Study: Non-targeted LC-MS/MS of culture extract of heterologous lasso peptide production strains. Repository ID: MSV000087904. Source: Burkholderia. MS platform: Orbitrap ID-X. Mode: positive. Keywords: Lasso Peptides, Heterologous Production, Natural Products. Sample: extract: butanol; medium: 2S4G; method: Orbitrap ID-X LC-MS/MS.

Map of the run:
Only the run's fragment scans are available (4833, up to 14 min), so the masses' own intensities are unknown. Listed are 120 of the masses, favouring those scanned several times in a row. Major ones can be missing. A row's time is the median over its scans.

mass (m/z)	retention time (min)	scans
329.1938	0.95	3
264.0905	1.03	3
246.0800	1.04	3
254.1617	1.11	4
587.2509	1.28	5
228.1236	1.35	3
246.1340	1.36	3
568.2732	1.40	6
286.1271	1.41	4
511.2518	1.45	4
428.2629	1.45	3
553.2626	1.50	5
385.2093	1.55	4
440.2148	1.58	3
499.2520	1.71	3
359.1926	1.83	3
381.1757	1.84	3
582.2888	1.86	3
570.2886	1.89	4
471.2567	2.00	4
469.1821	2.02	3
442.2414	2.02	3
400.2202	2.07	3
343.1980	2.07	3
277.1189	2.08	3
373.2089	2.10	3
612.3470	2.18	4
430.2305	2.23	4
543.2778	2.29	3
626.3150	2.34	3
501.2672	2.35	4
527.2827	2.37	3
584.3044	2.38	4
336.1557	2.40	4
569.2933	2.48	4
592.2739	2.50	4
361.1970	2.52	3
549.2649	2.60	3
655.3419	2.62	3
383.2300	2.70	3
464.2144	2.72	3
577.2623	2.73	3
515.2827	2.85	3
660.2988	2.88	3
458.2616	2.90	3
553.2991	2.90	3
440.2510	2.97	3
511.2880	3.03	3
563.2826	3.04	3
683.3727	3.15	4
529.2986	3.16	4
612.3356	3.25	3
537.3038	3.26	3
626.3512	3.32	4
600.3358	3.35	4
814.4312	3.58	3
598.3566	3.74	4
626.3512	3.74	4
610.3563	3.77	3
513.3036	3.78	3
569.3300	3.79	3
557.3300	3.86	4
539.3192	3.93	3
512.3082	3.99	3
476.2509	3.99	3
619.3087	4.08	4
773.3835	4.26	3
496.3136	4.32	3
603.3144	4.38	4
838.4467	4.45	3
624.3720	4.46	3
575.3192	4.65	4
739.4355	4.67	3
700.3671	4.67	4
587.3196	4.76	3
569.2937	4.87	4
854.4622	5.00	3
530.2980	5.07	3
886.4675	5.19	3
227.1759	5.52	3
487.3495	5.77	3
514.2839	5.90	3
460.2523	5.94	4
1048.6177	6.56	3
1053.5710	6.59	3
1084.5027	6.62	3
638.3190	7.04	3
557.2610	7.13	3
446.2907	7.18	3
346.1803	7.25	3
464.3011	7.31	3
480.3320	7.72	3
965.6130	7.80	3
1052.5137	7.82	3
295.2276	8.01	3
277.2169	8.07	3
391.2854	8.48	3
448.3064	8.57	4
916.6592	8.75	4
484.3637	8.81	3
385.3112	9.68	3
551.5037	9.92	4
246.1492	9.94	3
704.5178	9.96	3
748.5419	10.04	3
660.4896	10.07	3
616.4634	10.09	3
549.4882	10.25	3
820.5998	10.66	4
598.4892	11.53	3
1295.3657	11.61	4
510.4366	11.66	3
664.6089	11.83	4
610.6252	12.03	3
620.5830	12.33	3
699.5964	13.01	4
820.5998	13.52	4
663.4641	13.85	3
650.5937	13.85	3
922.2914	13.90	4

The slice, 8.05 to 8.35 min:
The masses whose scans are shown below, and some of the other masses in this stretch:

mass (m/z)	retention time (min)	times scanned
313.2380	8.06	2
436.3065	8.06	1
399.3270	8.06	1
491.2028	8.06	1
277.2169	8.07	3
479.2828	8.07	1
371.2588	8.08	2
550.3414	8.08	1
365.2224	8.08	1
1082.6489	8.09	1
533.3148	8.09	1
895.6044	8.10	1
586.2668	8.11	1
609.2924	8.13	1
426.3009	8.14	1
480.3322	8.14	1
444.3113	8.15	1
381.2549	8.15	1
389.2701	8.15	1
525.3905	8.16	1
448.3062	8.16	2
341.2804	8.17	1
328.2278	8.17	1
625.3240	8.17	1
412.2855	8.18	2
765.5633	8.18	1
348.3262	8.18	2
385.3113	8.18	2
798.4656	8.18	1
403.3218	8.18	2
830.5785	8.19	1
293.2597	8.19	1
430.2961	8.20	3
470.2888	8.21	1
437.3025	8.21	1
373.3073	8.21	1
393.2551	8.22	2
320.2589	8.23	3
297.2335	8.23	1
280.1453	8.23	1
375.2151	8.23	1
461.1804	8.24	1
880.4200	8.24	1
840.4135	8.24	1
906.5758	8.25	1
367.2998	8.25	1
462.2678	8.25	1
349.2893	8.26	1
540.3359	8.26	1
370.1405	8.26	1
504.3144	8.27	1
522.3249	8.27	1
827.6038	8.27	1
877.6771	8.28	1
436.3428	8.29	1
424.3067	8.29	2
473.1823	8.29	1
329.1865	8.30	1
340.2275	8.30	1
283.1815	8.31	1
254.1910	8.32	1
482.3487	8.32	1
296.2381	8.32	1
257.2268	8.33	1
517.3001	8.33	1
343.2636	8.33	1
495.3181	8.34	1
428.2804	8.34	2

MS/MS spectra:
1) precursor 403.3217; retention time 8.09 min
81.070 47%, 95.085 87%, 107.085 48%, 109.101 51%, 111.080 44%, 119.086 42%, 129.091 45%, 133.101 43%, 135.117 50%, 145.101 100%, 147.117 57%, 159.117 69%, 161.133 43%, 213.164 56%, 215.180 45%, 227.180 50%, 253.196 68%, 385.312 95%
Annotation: Ion C26H43O3+, likely [M+H-2H2O]+ of C26H46O5; structure open. Likely class: Steroids and steroid derivatives.
Peak assignments: 227.180 C17H23+; 215.180 C16H23+; 213.164 C16H21+; 161.133 C12H17+; 159.117 C12H15+; 147.117 C11H15+; 145.101 C11H13+; 135.117 C10H15+; 133.101 C10H13+; 129.091 C7H13O2+; 119.086 C9H11+; 111.080 C7H11O+; 109.101 C8H13+; 107.085 C8H11+; 95.085 C7H11+; 81.070 C6H9+
Ranked candidates for C26H46O5 [M+H-2H2O]+: CC(O)C(O)CCC(C)C1CCC2C3C(O)CC4CC(O)CCC4(C)C3CC(O)C12C 0.19; CC(CCC(O)CCO)C1CCC2C3C(O)CC4CC(O)CCC4(C)C3CC(O)C12C 0.13; other 0.68

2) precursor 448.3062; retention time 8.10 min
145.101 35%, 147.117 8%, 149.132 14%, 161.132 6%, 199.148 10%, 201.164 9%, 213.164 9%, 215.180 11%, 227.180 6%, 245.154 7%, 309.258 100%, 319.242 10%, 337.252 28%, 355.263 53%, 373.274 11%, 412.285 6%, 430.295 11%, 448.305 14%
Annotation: The ion is C26H42NO5+. Likely class: Steroids and steroid derivatives.
Peak assignments: 448.305 C26H42NO5+ precursor; 430.295 C26H40NO4+ loss of H2O; 412.285 C26H38NO3+ loss of 2 H2O; 373.274 C24H37O3+ loss of C2H5NO2; 355.263 C24H35O2+ loss of C2H7NO3; 337.252 C24H33O+; 319.242 C24H31+; 309.258 C23H33+; 245.154 C16H21O2+; 227.180 C17H23+; 215.180 C16H23+; 213.164 C16H21+; 201.164 C15H21+; 199.148 C15H19+; 161.132 C12H17+; 149.132 C11H17+; 147.117 C11H15+; 145.101 C11H13+

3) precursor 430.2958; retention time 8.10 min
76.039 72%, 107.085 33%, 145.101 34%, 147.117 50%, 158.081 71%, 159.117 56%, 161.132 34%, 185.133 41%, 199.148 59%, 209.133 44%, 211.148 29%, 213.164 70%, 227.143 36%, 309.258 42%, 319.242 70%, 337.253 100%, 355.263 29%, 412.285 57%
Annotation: The ion is C26H40NO4+. Likely class: Steroids and steroid derivatives.
Peak assignments: 412.285 C26H38NO3+ loss of H2O; 355.263 C24H35O2+ loss of C2H5NO2; 337.253 C24H33O+ loss of C2H7NO3; 319.242 C24H31+; 309.258 C23H33+; 227.143 C16H19O+; 213.164 C16H21+; 211.148 C16H19+; 209.133 C16H17+; 199.148 C15H19+; 185.133 C14H17+; 161.132 C12H17+; 159.117 C12H15+; 158.081 C7H12NO3+; 147.117 C11H15+; 145.101 C11H13+; 107.085 C8H11+; 76.039 C2H6NO2+

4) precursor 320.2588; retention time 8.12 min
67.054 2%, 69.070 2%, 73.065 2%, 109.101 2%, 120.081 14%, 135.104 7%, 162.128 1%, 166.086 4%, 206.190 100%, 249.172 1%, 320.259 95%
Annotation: Ion C20H34NO2+, likely [M]+ of C20H34NO2; structure open. Likely class: Pyridines and derivatives.
Peak assignments: 320.259 C20H34NO2+ precursor; 206.190 C14H24N+; 166.086 C9H12NO2+; 120.081 C8H10N+

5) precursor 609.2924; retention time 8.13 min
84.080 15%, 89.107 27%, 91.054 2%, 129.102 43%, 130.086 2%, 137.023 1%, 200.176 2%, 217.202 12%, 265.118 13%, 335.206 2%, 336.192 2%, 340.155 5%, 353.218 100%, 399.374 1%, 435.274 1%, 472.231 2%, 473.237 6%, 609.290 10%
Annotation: Fragments with one fitting formula: 89.107 C4H13N2+, 84.080 C5H10N+.

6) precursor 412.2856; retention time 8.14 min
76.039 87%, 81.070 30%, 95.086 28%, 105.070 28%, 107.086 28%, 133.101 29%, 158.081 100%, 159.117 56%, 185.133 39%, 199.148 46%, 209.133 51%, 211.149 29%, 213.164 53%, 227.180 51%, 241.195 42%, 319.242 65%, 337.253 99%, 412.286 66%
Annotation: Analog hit: Glycoursodeoxycholic acid | CC(CCC(=O)NCC(=O)O)C1CCC2C3C(O)CC4CC(O)CCC4(C)C3CCC12C | [M+H-2H2O]+ | delta -2.0157 | -H2. That gives C26H38NO3+. The link is tentative.
Peak assignments: 412.286 C26H38NO3+ precursor; 337.253 C24H33O+ loss of C2H5NO2; 319.242 C24H31+ loss of C2H7NO3; 241.195 C18H25+; 227.180 C17H23+; 213.164 C16H21+; 211.149 C16H19+; 209.133 C16H17+; 199.148 C15H19+; 185.133 C14H17+; 159.117 C12H15+; 158.081 C7H12NO3+; 133.101 C10H13+; 107.086 C8H11+; 105.070 C8H9+; 95.086 C7H11+; 81.070 C6H9+; 76.039 C2H6NO2+

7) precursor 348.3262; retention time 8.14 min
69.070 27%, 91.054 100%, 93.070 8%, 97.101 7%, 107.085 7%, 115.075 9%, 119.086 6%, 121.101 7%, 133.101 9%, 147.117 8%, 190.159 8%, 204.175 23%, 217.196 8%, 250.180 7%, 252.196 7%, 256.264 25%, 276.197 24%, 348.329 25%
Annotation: Ion C23H42NO+, likely [M]+ of C23H42NO; structure open. Likely class: Benzene and substituted derivatives.
Peak assignments: 348.329 C23H42NO+ precursor; 256.264 C16H34NO+ loss of C7H8; 204.175 C14H22N+; 190.159 C13H20N+; 147.117 C11H15+; 133.101 C10H13+; 121.101 C9H13+; 119.086 C9H11+; 107.085 C8H11+; 97.101 C7H13+; 93.070 C7H9+; 91.054 C7H7+; 69.070 C5H9+

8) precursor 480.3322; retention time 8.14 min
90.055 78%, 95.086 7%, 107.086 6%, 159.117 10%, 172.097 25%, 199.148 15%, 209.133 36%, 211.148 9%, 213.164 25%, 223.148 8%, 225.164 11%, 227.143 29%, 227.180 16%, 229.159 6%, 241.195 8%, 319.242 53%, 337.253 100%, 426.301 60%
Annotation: [M+H]+ of Ala-CA (C27H45NO6); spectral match. CC(NC(=O)CCC(C)C1CCC2C3C(O)CC4CC(O)CCC4(C)C3CC(O)C12C)C(=O)O.
Peak assignments: 426.301 C27H40NO3+ loss of 3 H2O; 337.253 C24H33O+; 319.242 C24H31+; 241.195 C18H25+; 229.159 C16H21O+; 227.180 C17H23+; 227.143 C16H19O+; 225.164 C17H21+; 223.148 C17H19+; 213.164 C16H21+; 211.148 C16H19+; 209.133 C16H17+; 199.148 C15H19+; 172.097 C8H14NO3+ (*C(C)CCC(=O)NC(C)C(=O)O); 159.117 C12H15+; 107.086 C8H11+; 95.086 C7H11+; 90.055 C3H8NO2+

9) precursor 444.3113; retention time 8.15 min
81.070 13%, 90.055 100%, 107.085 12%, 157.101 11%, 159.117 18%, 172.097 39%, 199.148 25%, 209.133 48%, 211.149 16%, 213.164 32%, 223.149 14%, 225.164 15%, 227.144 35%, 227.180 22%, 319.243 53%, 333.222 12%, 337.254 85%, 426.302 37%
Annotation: Appears at about the same time as scan 8, and the two masses fit one molecule, C27H45NO6, as [M+H]+ there and [M+H-2H2O]+ here. The ion is then C27H42NO4+.
Peak assignments: 426.302 C27H40NO3+ loss of H2O; 337.254 C24H33O+; 333.222 C24H29O+; 319.243 C24H31+; 227.180 C17H23+; 227.144 C16H19O+; 225.164 C17H21+; 223.149 C17H19+; 213.164 C16H21+; 211.149 C16H19+; 209.133 C16H17+; 199.148 C15H19+; 172.097 C8H14NO3+; 159.117 C12H15+; 157.101 C12H13+; 107.085 C8H11+; 90.055 C3H8NO2+; 81.070 C6H9+

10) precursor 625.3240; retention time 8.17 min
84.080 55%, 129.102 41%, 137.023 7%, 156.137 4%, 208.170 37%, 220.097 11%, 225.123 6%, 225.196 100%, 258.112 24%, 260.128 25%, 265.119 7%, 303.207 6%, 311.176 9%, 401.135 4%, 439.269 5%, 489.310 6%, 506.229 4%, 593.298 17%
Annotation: Mass differences fit CH4O to 593.298. Fragments with one fitting formula: 84.080 C5H10N+.

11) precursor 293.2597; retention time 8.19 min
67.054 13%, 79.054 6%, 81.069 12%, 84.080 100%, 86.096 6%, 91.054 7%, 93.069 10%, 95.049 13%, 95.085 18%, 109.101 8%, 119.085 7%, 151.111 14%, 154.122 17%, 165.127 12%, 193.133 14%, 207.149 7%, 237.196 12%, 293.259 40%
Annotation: Mass differences fit C4H8 to 237.196. Ranked ion formulas (unconfirmed): C18H33N2O+ 0.57. If right, neutral C18H32N2O, [M+H]+. Under C18H33N2O+: peaks explained: 237.196 C14H25N2O+, 207.149 C12H19N2O+, 193.133 C11H17N2O+, 165.127 C11H17O+, 154.122 C9H16NO+, 151.111 C10H15O+, 119.085 C9H11+, 109.101 C8H13+, 95.085 C7H11+, 95.049 C6H7O+, 93.069 C7H9+, 91.054 C7H7+, 86.096 C5H12N+, 84.080 C5H10N+, 81.069 C6H9+, 79.054 C6H7+, 67.054 C5H7+.

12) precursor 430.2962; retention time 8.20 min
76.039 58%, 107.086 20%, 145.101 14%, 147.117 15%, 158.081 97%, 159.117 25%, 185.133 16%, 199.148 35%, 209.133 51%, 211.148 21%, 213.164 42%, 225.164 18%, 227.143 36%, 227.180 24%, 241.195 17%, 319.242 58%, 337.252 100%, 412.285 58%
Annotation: The ion is C26H40NO4+. Likely class: Steroids and steroid derivatives.
Peak assignments: 412.285 C26H38NO3+ loss of H2O; 337.252 C24H33O+ loss of C2H7NO3; 319.242 C24H31+; 241.195 C18H25+; 227.180 C17H23+; 227.143 C16H19O+; 225.164 C17H21+; 213.164 C16H21+; 211.148 C16H19+; 209.133 C16H17+; 199.148 C15H19+; 185.133 C14H17+; 159.117 C12H15+; 158.081 C7H12NO3+; 147.117 C11H15+; 145.101 C11H13+; 107.086 C8H11+; 76.039 C2H6NO2+

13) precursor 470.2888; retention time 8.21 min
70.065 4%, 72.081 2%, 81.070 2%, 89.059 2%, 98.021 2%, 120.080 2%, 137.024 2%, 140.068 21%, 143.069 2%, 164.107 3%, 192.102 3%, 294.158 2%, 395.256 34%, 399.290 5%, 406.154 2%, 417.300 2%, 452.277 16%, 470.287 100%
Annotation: Ion C26H41NNaO5+, likely [M+Na]+ of C26H41NO5; structure open. Likely class: Steroids and steroid derivatives.
Peak assignments: 470.287 C26H41NNaO5+ precursor; 452.277 C26H39NNaO4+ loss of H2O; 417.300 C26H41O4+ loss of NNaO; 399.290 C26H39O3+ loss of H2NNaO2; 395.256 C24H36NaO3+ loss of C2H5NO2; 192.102 C11H14NO2+; 164.107 C10H14NO+; 143.069 C7H11O3+; 140.068 C5H11NNaO2+; 137.024 C7H5O3+; 120.080 C8H10N+; 98.021 C2H5NNaO2+; 81.070 C6H9+; 72.081 C4H10N+; 70.065 C4H8N+
Ranked candidates for C26H41NO5 [M+Na]+: CC(CCC(=O)NCC(=O)O)C1CCC2C3CCC4CC(=O)CCC4(C)C3CC(O)C12C (in silico) 0.10; other 0.90

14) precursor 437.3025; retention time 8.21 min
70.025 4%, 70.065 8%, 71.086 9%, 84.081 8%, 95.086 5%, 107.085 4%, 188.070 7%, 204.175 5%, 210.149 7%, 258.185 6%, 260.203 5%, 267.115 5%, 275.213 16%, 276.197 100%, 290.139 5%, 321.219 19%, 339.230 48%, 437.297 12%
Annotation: Fragments with one fitting formula: 84.081 C5H10N+, 71.086 C5H11+, 70.065 C4H8N+.

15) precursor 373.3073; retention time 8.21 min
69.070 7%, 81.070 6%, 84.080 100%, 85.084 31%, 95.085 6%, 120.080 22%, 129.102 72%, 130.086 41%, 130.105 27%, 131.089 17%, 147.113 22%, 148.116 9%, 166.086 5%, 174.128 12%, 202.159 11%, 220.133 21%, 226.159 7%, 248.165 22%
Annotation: Ion C20H41N2O4+, likely [M+H]+ of C20H40N2O4; structure open.
Peak assignments: 202.159 C14H20N+; 174.128 C12H16N+; 166.086 C9H12NO2+; 147.113 C6H15N2O2+; 130.086 C6H12NO2+; 129.102 C6H13N2O+; 120.080 C8H10N+; 95.085 C7H11+; 84.080 C5H10N+; 81.070 C6H9+; 69.070 C5H9+

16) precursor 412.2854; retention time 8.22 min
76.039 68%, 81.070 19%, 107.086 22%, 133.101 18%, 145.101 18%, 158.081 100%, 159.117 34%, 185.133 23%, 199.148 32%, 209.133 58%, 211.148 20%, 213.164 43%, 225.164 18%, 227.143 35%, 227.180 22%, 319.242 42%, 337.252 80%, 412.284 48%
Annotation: The ion is C26H38NO3+. Likely class: Steroids and steroid derivatives. Possibly formed in the source.
Peak assignments: 412.284 C26H38NO3+ precursor; 337.252 C24H33O+ loss of C2H5NO2; 319.242 C24H31+ loss of C2H7NO3; 227.180 C17H23+; 227.143 C16H19O+; 225.164 C17H21+; 213.164 C16H21+; 211.148 C16H19+; 209.133 C16H17+; 199.148 C15H19+; 185.133 C14H17+; 159.117 C12H15+; 158.081 C7H12NO3+; 145.101 C11H13+; 133.101 C10H13+; 107.086 C8H11+; 81.070 C6H9+; 76.039 C2H6NO2+

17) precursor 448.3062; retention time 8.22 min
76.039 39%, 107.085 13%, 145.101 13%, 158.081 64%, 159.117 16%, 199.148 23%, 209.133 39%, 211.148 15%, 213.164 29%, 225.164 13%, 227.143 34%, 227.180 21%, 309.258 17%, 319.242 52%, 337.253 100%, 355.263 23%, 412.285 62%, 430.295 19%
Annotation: Elutes with scan 13, and together they fit one molecule, C26H41NO5, as [M+Na]+ there and [M+H]+ here. Without that clue: [M+H-H2O]+, C26H43NO6, CC(CCC(O)=NCC(=O)O)C1CCC2C3C(O)CC4CC(O)CCC4(C)C3CC(O)C12C, glycocholic acid [level 2]. (Lipids and lipid-like molecules > Steroids and steroid derivatives).
Peak assignments: 430.295 C26H40NO4+ loss of H2O; 412.285 C26H38NO3+ loss of 2 H2O; 355.263 C24H35O2+ loss of C2H7NO3; 337.253 C24H33O+; 319.242 C24H31+; 309.258 C23H33+; 227.180 C17H23+; 227.143 C16H19O+; 225.164 C17H21+; 213.164 C16H21+; 211.148 C16H19+; 209.133 C16H17+; 199.148 C15H19+; 159.117 C12H15+; 158.081 C7H12NO3+ (*C(C)CCC(O)=NCC(=O)O); 145.101 C11H13+; 107.085 C8H11+; 76.039 C2H6NO2+

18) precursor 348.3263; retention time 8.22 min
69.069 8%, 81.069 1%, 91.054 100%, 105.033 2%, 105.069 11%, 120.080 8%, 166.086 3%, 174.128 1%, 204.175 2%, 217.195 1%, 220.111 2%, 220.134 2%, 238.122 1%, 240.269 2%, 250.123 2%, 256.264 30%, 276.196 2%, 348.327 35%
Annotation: Ion C23H42NO+, likely [M]+ of C23H42NO; structure open. Likely class: Benzene and substituted derivatives.
Peak assignments: 348.327 C23H42NO+ precursor; 256.264 C16H34NO+ loss of C7H8; 120.080 C8H10N+; 105.069 C8H9+; 91.054 C7H7+; 69.069 C5H9+
Ranked candidates for C23H42NO [M]+: CCCCCCCCCCCCC(O)C[N+](C)(C)Cc1ccccc1 (in silico) 0.16; other 0.84

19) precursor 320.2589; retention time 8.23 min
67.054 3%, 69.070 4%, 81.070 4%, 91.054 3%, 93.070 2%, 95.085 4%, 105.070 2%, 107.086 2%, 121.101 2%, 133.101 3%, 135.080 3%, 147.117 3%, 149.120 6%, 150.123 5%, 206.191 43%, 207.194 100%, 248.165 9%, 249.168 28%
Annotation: The ion is C20H34NO2+. Some main peaks are unassigned, so the spectrum may be mixed.

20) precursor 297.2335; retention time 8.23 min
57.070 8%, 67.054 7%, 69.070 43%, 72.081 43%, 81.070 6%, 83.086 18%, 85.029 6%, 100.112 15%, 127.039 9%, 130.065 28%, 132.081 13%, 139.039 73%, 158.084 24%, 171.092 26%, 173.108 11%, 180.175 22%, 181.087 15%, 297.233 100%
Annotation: Fragments with one fitting formula: 173.108 C11H13N2+, 171.092 C11H11N2+, 132.081 C9H10N+, 130.065 C9H8N+, 100.112 C6H14N+, 85.029 C4H5O2+, 83.086 C6H11+, 81.070 C6H9+, 72.081 C4H10N+, 69.070 C5H9+, 67.054 C5H7+, 57.070 C4H9+.

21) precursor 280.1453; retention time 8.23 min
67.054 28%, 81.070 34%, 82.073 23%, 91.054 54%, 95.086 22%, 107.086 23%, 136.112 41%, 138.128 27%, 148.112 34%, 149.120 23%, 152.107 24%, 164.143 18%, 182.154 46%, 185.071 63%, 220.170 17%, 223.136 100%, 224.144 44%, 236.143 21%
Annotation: Fragments with one fitting formula: 164.143 C11H18N+, 152.107 C9H14NO+, 148.112 C10H14N+, 138.128 C9H16N+, 136.112 C9H14N+, 107.086 C8H11+, 95.086 C7H11+, 91.054 C7H7+, 81.070 C6H9+, 67.054 C5H7+. Ranked ion formulas (unconfirmed): C17H18N3O+ 0.46.

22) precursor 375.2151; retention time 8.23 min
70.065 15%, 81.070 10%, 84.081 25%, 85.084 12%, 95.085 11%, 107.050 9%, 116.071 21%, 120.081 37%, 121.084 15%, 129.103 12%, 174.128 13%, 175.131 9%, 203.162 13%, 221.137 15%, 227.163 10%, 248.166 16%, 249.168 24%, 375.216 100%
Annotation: Fragments with one fitting formula: 174.128 C12H16N+, 129.103 C6H13N2O+, 120.081 C8H10N+, 116.071 C5H10NO2+, 107.050 C7H7O+, 95.085 C7H11+, 84.081 C5H10N+, 81.070 C6H9+, 70.065 C4H8N+.

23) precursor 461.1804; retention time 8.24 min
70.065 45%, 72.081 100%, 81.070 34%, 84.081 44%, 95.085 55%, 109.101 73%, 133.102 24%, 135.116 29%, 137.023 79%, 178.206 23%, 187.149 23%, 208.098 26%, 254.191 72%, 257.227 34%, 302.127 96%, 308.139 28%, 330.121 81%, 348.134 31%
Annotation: Ion C23H26N4NaO5+, likely [M+Na]+ of C23H26N4O5; structure open. Likely class: Carboxylic acids and derivatives. Another ion of the same compound would help confirm this.
Peak assignments: 348.134 C20H18N3O3+; 330.121 C18H17N3NaO2+; 308.139 C18H18N3O2+; 302.127 C17H17N3NaO+; 254.191 C18H24N+; 137.023 C7H5O3+; 135.116 C10H15+; 133.102 C10H13+; 109.101 C8H13+; 95.085 C7H11+; 84.081 C5H10N+; 81.070 C6H9+; 72.081 C4H10N+; 70.065 C4H8N+

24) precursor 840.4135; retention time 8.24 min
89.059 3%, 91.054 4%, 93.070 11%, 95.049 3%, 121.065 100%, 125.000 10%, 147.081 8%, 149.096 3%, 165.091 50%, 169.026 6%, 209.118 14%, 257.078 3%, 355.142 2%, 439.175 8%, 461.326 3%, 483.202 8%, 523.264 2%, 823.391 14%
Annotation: Fragments with one fitting formula: 121.065 C8H9O+, 93.070 C7H9+.

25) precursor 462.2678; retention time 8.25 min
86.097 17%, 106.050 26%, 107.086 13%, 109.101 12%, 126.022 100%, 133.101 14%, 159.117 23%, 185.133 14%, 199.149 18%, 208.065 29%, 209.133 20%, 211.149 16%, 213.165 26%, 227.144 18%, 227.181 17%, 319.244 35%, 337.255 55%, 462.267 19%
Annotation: Tentative composition C26H40NO4S+.
Peak assignments: 462.267 C26H40NO4S+ precursor; 209.133 C16H17+; 208.065 C7H14NO4S+; 199.149 C15H19+; 185.133 C14H17+; 159.117 C12H15+; 133.101 C10H13+; 126.022 C2H8NO3S+; 109.101 C8H13+; 107.086 C8H11+; 106.050 C3H8NO3+; 86.097 C5H12N+

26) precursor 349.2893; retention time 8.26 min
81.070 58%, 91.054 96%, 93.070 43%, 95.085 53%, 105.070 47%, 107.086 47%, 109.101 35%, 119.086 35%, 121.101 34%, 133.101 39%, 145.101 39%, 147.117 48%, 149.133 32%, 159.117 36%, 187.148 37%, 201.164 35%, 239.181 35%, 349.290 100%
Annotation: Tentative composition C26H37+.
Peak assignments: 349.290 C26H37+ precursor; 201.164 C15H21+; 187.148 C14H19+; 159.117 C12H15+; 149.133 C11H17+; 147.117 C11H15+; 145.101 C11H13+; 133.101 C10H13+; 121.101 C9H13+; 119.086 C9H11+; 109.101 C8H13+; 107.086 C8H11+; 105.070 C8H9+; 95.085 C7H11+; 93.070 C7H9+; 91.054 C7H7+; 81.070 C6H9+

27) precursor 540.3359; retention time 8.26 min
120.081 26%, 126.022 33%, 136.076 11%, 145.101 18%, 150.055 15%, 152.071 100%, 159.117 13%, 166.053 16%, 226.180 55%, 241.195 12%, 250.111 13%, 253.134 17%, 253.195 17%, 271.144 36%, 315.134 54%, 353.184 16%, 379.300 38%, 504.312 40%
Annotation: Tentatively CC(CCCC(C)C1CCC2C3C(O)CC4CC(O)CCC4(C)C3CC(O)C12C)C(=O)NCCS(=O)(=O)O or a related isomer (C29H51NO7S, [M+H-H2O]+). Likely class: Steroids and steroid derivatives.
Peak assignments: 504.312 C29H46NO4S+ loss of 2 H2O; 379.300 C27H39O+; 353.184 C18H27NO6+•; 253.195 C19H25+; 250.111 C10H20NO4S+; 241.195 C18H25+; 226.180 C13H24NO2+; 166.053 C5H12NO3S+; 159.117 C12H15+; 152.071 C8H10NO2+; 150.055 C8H8NO2+; 145.101 C11H13+; 136.076 C8H10NO+; 126.022 C2H8NO3S+; 120.081 C8H10N+

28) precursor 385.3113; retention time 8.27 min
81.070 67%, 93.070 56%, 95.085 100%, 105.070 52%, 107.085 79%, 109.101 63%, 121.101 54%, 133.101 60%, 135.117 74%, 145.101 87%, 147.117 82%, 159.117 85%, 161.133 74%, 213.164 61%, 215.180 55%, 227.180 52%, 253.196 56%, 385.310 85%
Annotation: The ion is C26H41O2+. Likely class: Steroids and steroid derivatives.
Peak assignments: 385.310 C26H41O2+ precursor; 253.196 C19H25+; 227.180 C17H23+; 215.180 C16H23+; 213.164 C16H21+; 161.133 C12H17+; 159.117 C12H15+; 147.117 C11H15+; 145.101 C11H13+; 135.117 C10H15+; 133.101 C10H13+; 121.101 C9H13+; 109.101 C8H13+; 107.085 C8H11+; 105.070 C8H9+; 95.085 C7H11+; 93.070 C7H9+; 81.070 C6H9+

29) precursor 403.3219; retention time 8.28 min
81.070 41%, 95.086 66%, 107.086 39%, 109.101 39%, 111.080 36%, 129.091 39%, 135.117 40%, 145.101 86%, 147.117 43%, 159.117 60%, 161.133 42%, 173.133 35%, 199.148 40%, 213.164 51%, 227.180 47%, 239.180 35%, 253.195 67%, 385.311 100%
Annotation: The ion is C26H43O3+. Likely class: Steroids and steroid derivatives.
Peak assignments: 385.311 C26H41O2+ loss of H2O; 227.180 C17H23+; 213.164 C16H21+; 199.148 C15H19+; 173.133 C13H17+; 161.133 C12H17+; 159.117 C12H15+; 147.117 C11H15+; 145.101 C11H13+; 135.117 C10H15+; 129.091 C7H13O2+; 111.080 C7H11O+; 109.101 C8H13+; 107.086 C8H11+; 95.086 C7H11+; 81.070 C6H9+

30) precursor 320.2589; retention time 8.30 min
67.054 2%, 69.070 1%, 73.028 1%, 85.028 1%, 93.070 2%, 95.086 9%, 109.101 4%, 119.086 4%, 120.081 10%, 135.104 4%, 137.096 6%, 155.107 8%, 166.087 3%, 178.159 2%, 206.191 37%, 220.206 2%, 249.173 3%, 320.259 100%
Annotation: The ion is C20H34NO2+.
Peak assignments: 320.259 C20H34NO2+ precursor; 220.206 C15H26N+; 206.191 C14H24N+; 178.159 C12H20N+; 166.087 C9H12NO2+; 155.107 C9H15O2+; 137.096 C9H13O+; 135.104 C9H13N+•; 120.081 C8H10N+; 119.086 C9H11+; 109.101 C8H13+; 95.086 C7H11+; 93.070 C7H9+; 67.054 C5H7+

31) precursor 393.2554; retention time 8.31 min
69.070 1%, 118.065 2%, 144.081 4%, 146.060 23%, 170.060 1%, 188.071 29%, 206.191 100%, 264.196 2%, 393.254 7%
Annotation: The ion is C25H33N2O2+.
Peak assignments: 393.254 C25H33N2O2+ precursor; 206.191 C14H24N+; 188.071 C11H10NO2+; 146.060 C9H8NO+

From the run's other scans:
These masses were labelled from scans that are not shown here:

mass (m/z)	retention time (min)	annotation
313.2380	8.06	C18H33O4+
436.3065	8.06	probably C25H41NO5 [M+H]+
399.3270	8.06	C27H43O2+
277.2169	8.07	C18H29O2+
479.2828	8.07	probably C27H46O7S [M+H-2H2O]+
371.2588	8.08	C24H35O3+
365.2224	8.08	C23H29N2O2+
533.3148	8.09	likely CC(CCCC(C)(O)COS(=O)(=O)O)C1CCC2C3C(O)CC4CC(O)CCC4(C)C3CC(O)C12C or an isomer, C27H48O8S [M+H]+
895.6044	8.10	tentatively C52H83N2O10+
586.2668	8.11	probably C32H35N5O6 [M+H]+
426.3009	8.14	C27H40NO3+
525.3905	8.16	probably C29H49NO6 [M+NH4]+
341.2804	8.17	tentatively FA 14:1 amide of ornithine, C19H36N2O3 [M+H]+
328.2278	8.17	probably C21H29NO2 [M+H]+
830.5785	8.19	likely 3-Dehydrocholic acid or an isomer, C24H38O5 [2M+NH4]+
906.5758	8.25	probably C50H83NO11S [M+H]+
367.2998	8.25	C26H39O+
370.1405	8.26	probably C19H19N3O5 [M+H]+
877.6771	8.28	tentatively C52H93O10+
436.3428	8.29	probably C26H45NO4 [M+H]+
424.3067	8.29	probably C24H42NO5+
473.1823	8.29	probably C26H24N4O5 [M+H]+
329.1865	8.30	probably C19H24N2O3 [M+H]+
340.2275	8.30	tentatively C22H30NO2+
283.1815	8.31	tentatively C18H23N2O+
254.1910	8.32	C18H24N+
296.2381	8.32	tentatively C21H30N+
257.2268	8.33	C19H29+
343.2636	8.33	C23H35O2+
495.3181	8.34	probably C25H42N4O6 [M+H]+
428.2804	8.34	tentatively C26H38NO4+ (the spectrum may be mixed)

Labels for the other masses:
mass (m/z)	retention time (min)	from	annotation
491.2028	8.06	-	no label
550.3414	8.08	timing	probably [M+NH4]+ of the molecule that gives 533.3148 (C27H48O8S)
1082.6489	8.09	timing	probably [2M+NH4]+ of the molecule that gives 533.3148 (C27H48O8S)
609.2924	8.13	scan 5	no label
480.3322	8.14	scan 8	putatively Ala-CA, C27H45NO6 [M+H]+
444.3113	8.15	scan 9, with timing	probably [M+H-2H2O]+ of the molecule that gives 480.3322 (putatively Ala-CA)
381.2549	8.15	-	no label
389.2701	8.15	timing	probably [M+H-H2O]+ of the molecule that gives 830.5785 (likely 3-Dehydrocholic acid or an isomer)
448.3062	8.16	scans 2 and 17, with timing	putatively glycocholic acid, C26H43NO6 [M+H-H2O]+, though it may just be [M+H]+ of the molecule that gives 470.2888 (C26H41NO5)
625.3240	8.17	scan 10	no label
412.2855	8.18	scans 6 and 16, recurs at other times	C26H38NO3+ (perhaps background, or a peak's tail)
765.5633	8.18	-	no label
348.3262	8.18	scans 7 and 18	probably C23H42NO [M]+
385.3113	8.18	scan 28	C26H41O2+
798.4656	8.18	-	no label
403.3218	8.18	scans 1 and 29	probably C26H46O5 [M+H-2H2O]+
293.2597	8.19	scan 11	no label
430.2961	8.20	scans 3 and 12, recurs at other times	C26H40NO4+ (perhaps background, or a peak's tail)
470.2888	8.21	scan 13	probably C26H41NO5 [M+Na]+
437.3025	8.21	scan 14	no label
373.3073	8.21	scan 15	probably C20H40N2O4 [M+H]+
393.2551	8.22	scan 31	C25H33N2O2+
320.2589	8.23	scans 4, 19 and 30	probably C20H34NO2 [M]+
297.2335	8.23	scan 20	no label
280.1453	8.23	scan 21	no label
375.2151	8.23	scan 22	no label
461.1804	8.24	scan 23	probably C23H26N4O5 [M+Na]+
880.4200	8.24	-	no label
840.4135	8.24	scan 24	no label
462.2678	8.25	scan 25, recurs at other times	tentatively C26H40NO4S+ (perhaps background, or a peak's tail)
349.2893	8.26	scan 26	tentatively C26H37+
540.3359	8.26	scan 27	tentatively CC(CCCC(C)C1CCC2C3C(O)CC4CC(O)CCC4(C)C3CC(O)C12C)C(=O)NCCS(=O)(=O)O or an isomer, C29H51NO7S [M+H-H2O]+
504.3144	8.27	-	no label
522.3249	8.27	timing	probably [M+H-2H2O]+ of the molecule that gives 540.3359 (C29H51NO7S)
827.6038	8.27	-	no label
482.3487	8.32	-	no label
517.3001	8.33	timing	probably [M+Na]+ of the molecule that gives 495.3181 (C25H42N4O6)

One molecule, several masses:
- At 8.09 min, 3 masses probably come from one molecule, likely CC(CCCC(C)(O)COS(=O)(=O)O)C1CCC2C3C(O)CC4CC(O)CCC4(C)C3CC(O)C12C or an isomer (C27H48O8S): 533.3148 [M+H]+, 550.3414 [M+NH4]+ and 1082.6489 [2M+NH4]+.
- At 8.14 min, 2 masses probably come from one molecule, putatively Ala-CA (C27H45NO6): 480.3322 [M+H]+ and 444.3113 [M+H-2H2O]+.
- At 8.19 min, 2 masses probably come from one molecule, likely 3-Dehydrocholic acid or an isomer (C24H38O5): 830.5785 [2M+NH4]+ and 389.2701 [M+H-H2O]+.
- At 8.26 min, 2 masses probably come from one molecule, tentatively CC(CCCC(C)C1CCC2C3C(O)CC4CC(O)CCC4(C)C3CC(O)C12C)C(=O)NCCS(=O)(=O)O or an isomer (C29H51NO7S): 540.3359 [M+H-H2O]+ and 522.3249 [M+H-2H2O]+.
- At 8.34 min, 2 masses probably come from one molecule, C25H42N4O6: 495.3181 [M+H]+ and 517.3001 [M+Na]+.